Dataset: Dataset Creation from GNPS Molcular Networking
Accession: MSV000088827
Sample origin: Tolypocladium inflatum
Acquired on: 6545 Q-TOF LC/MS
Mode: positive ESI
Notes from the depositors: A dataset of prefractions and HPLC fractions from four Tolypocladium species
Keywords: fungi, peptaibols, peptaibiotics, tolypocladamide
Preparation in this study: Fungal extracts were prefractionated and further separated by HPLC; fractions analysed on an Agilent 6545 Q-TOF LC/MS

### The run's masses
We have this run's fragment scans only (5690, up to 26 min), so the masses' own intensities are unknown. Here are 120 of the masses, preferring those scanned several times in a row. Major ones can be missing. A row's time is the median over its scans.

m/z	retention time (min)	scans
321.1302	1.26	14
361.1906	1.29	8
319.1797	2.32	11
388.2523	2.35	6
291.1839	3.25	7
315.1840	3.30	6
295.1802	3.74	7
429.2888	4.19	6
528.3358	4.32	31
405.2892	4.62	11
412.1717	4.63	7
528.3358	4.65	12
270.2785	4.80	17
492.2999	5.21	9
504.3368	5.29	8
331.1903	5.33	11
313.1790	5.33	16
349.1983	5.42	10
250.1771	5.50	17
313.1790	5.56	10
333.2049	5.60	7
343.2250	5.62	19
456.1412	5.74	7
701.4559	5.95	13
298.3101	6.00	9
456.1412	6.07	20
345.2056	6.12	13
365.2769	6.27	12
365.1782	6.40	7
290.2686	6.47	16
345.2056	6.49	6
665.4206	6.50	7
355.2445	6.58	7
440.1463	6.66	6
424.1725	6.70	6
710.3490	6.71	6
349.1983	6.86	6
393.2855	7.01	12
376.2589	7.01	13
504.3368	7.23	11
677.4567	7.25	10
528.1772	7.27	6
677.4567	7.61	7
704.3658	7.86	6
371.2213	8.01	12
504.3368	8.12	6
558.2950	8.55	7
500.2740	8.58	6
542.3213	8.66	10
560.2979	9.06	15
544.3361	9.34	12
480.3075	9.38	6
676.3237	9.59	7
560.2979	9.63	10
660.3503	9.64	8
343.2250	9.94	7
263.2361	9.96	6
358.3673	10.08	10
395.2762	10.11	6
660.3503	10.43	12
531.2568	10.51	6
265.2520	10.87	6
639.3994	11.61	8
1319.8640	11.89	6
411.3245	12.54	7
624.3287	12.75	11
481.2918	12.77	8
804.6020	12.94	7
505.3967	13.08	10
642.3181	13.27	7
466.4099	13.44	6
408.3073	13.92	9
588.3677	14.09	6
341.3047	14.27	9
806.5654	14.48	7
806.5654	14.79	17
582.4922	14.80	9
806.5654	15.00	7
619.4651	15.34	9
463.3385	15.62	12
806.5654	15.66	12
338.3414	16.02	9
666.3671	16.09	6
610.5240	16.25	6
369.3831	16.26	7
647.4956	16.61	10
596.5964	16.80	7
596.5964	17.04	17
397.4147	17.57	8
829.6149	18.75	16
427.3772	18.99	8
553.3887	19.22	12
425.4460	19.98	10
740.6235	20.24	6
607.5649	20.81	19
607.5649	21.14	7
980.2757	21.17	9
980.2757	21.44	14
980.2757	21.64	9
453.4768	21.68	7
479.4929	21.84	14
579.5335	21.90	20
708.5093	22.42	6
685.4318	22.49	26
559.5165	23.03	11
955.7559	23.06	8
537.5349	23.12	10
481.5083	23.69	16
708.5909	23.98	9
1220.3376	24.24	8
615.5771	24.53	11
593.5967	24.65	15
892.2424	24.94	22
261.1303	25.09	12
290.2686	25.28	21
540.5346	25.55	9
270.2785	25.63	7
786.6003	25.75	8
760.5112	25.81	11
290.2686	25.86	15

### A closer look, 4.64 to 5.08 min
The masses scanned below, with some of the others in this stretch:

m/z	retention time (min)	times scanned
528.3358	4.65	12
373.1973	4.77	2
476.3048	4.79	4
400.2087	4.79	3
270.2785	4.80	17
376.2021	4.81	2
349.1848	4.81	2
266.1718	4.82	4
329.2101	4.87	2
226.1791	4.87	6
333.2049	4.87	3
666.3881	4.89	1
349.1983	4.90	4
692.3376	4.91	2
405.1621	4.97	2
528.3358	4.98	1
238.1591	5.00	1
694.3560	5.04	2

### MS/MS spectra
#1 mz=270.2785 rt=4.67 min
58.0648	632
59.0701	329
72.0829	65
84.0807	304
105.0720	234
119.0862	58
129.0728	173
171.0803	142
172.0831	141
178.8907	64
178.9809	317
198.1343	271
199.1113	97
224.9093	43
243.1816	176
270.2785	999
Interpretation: Best ion formula, uncertain: C17H36NO+.

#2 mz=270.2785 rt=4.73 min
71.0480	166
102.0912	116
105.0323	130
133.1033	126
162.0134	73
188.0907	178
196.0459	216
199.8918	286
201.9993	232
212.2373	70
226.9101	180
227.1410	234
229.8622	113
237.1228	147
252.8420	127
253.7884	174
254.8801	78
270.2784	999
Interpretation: Best ion formula, uncertain: C17H36NO+. A better scan would help confirm this. Some main peaks are unassigned, so the spectrum may be mixed.

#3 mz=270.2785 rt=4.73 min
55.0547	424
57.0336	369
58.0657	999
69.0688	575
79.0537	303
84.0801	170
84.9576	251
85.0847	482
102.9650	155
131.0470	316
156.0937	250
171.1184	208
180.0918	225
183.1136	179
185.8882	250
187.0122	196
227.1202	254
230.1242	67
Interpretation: Best ion formula, uncertain: C17H36NO+.

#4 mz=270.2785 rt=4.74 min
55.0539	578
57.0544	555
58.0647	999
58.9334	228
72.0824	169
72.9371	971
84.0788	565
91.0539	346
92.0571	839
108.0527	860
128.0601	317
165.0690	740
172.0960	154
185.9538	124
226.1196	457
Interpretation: Best ion formula, uncertain: C17H36NO+. A better scan would help confirm this. Some main peaks are unassigned, so the spectrum may be mixed.

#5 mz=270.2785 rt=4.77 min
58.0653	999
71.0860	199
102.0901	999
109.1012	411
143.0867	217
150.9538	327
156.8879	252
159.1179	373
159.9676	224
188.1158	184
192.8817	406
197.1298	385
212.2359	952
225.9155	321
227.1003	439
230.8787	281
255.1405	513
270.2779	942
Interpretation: By mass alone: 71.0860 C5H11+, 58.0653 C3H8N+. No formula scored well. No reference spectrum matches.

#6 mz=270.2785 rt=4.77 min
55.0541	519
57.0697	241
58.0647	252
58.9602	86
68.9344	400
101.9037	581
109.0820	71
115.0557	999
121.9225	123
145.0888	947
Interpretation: Best ion formula, uncertain: C17H36NO+. A better scan would help confirm this. Some main peaks are unassigned, so the spectrum may be mixed.

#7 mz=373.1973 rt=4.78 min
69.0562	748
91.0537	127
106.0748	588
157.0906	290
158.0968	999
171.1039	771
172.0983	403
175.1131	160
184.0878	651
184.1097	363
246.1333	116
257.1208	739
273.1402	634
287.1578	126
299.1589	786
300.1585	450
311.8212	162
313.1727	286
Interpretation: By mass alone: 158.0968 C11H12N+, 91.0537 C7H7+. No formula scored well. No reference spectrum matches.

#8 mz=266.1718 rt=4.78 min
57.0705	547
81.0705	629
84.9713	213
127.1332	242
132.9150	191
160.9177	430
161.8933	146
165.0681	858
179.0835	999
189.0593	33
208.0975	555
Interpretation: By mass alone: 81.0705 C6H9+, 57.0705 C4H9+. No formula scored well. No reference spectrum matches.

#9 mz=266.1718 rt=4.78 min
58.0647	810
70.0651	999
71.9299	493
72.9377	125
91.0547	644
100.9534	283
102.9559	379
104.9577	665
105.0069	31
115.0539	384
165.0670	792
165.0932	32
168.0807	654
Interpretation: By mass alone: 70.0651 C4H8N+, 58.0647 C3H8N+. Often a marker: 70.0651 (proline immonium); isomers are possible. No formula scored well. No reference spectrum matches.

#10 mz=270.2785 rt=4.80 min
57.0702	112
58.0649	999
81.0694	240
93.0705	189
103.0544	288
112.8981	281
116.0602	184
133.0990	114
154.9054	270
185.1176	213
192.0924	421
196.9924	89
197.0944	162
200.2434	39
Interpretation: Best ion formula, uncertain: C17H36NO+.

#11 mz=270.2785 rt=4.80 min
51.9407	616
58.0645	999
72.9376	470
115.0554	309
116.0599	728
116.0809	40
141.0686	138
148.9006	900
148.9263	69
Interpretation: Best ion formula, uncertain: C17H36NO+. Some main peaks are unassigned, so the spectrum may be mixed.

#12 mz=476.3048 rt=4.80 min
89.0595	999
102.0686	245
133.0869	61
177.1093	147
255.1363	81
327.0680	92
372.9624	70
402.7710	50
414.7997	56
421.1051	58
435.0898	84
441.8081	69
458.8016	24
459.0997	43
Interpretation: Likely decaethylene glycol, OCCOCCOCCOCCOCCOCCOCCOCCOCCOCCO (C20H42O11, [M+NH4]+). Estimated probability 0.87.
Peak assignments: 89.0595 C4H9O2+ (piece *CCOCCO) | 133.0869 C6H13O3+ (piece *CCOCCOCCO)
Structure candidates for C20H42O11 [M+NH4]+, most likely first: decaethylene glycol, OCCOCCOCCOCCOCCOCCOCCOCCOCCOCCO, p=0.87 | something else, p=0.13

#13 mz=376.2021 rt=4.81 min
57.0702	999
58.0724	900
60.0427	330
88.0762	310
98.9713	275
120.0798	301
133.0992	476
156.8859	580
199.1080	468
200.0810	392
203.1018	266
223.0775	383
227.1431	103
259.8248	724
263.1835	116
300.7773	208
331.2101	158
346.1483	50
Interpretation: Best ion formula, uncertain: C23H26N3O2+. A better scan would help confirm this. Some main peaks are unassigned, so the spectrum may be mixed.

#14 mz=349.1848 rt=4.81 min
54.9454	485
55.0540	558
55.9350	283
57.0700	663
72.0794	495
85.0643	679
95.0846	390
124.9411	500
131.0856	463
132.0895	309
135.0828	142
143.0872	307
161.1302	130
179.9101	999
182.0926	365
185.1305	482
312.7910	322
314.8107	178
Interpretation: By mass alone: 131.0856 C10H11+, 57.0700 C4H9+, 55.0540 C4H7+. No formula scored well. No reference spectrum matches.

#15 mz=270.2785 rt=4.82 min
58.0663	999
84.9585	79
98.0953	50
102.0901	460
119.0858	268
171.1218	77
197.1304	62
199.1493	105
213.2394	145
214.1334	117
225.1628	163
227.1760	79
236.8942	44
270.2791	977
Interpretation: Ion formula C17H36NO+; adduct and structure open. A better scan would help confirm this.

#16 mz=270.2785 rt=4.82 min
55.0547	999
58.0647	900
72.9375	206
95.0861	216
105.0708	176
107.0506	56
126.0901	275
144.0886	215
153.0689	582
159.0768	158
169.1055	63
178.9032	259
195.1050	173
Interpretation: Best ion formula, uncertain: C17H36NO+. Estimated probability 0.68.
Peak assignments: 55.0547 C4H7+ | 58.0647 C3H8N+ | 95.0861 C7H11+

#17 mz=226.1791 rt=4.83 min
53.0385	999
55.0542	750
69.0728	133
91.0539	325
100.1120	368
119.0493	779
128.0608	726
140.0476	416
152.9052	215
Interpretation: Ion formula C13H24NO2+; adduct and structure open. A better scan would help confirm this. Estimated probability 0.97.
Peak assignments: 53.0385 C4H5+ | 55.0542 C4H7+ | 91.0539 C7H7+ | 100.1120 C6H14N+ | 119.0493 C8H7O+

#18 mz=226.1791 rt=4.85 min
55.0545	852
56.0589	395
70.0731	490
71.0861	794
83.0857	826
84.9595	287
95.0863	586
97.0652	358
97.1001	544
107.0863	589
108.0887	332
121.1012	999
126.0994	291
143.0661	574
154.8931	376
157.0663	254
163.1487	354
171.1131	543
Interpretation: Ion formula C13H24NO2+; adduct and structure open. Estimated probability 0.99.
Peak assignments: 55.0545 C4H7+ | 71.0861 C5H11+ | 83.0857 C6H11+ | 95.0863 C7H11+ | 97.0652 C6H9O+ | 107.0863 C8H11+ | 121.1012 C9H13+ | 163.1487 C12H19+ loss of CH5NO2

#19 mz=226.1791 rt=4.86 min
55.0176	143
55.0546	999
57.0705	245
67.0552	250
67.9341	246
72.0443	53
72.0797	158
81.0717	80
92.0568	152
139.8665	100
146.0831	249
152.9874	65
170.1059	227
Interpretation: Best ion formula, uncertain: C13H24NO2+. Estimated probability 0.69.
Peak assignments: 55.0176 C3H3O+ | 55.0546 C4H7+ | 57.0705 C4H9+ | 67.0552 C5H7+ | 72.0443 C3H6NO+

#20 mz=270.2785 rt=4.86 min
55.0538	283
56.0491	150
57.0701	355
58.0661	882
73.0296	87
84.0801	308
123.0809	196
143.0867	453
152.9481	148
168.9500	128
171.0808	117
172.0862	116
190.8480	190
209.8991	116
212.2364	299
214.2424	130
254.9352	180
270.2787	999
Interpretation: Best ion formula, uncertain: C17H36NO+. A better scan would help confirm this.

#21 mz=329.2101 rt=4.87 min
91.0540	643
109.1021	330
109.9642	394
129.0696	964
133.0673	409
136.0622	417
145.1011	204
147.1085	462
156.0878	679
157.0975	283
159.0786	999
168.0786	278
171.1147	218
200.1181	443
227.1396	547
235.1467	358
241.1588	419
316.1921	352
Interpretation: Best ion formula, uncertain: C21H29O3+. Some main peaks are unassigned, so the spectrum may be mixed.

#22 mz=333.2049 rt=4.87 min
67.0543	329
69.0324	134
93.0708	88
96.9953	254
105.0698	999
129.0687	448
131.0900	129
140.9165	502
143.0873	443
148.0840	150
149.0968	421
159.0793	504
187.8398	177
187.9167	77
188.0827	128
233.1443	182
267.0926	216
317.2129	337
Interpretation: Ion formula C20H29O4+; adduct and structure open.

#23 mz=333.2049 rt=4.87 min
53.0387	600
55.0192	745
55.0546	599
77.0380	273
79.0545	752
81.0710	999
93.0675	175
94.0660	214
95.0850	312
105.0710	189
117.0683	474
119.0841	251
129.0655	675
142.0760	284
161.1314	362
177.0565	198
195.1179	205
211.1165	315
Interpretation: Likely formula C20H28O4 ([M+H]+, ion C20H29O4+).

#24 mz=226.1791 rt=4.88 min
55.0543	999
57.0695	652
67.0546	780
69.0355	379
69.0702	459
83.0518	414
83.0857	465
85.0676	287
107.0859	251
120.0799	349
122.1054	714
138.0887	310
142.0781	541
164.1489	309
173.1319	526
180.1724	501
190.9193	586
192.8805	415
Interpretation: Best ion formula, uncertain: C13H24NO2+.

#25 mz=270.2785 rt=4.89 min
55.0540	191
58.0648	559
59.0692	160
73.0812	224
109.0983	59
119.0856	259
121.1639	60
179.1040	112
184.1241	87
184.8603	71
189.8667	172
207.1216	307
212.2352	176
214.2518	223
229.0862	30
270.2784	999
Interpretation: Best ion formula, uncertain: C17H36NO+. A better scan would help confirm this.

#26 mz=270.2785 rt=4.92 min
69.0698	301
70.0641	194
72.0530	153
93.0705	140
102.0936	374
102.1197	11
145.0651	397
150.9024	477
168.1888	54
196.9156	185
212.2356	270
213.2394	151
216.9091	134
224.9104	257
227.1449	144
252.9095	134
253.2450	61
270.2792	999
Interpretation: Best ion formula, uncertain: C17H36NO+. A better scan would help confirm this.

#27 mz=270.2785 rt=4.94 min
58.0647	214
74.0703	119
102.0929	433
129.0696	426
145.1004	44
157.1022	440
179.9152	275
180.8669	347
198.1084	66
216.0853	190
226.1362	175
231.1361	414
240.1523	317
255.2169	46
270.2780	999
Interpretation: By mass alone: 58.0647 C3H8N+. No formula scored well. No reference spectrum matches.

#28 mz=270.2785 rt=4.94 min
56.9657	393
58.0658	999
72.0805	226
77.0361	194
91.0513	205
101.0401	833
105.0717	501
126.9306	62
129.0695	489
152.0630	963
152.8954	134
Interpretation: Best ion formula, uncertain: C17H36NO+. Some main peaks are unassigned, so the spectrum may be mixed.

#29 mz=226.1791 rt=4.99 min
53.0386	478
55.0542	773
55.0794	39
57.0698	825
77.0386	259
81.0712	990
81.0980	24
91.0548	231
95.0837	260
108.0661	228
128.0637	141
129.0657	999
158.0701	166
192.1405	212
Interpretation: Best ion formula, uncertain: C13H24NO2+.

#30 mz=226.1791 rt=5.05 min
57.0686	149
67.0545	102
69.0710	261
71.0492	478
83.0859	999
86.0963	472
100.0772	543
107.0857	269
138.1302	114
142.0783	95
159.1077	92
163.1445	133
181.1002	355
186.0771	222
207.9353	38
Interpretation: Best ion formula, uncertain: C13H24NO2+. Estimated probability 0.69.
Peak assignments: 67.0545 C5H7+ | 69.0710 C5H9+ | 71.0492 C4H7O+ | 83.0859 C6H11+ | 86.0963 C5H12N+ | 107.0857 C8H11+

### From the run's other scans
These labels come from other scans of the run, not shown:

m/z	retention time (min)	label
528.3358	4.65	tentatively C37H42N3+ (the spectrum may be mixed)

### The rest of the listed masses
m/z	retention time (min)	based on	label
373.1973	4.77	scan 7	no label
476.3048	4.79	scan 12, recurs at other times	likely decaethylene glycol, C20H42O11 [M+NH4]+, usually a lab contaminant (perhaps background, or a peak's tail)
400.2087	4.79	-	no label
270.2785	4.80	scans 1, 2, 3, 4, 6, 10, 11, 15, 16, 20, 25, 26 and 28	tentatively C17H36NO+
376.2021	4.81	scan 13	tentatively C23H26N3O2+ (the spectrum may be mixed)
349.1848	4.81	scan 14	no label
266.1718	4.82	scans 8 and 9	no label
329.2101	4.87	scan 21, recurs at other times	tentatively C21H29O3+ (the spectrum may be mixed) (perhaps background, or a peak's tail)
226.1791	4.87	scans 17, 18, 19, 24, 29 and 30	probably C13H24NO2+
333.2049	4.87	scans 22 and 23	probably C20H28O4 [M+H]+
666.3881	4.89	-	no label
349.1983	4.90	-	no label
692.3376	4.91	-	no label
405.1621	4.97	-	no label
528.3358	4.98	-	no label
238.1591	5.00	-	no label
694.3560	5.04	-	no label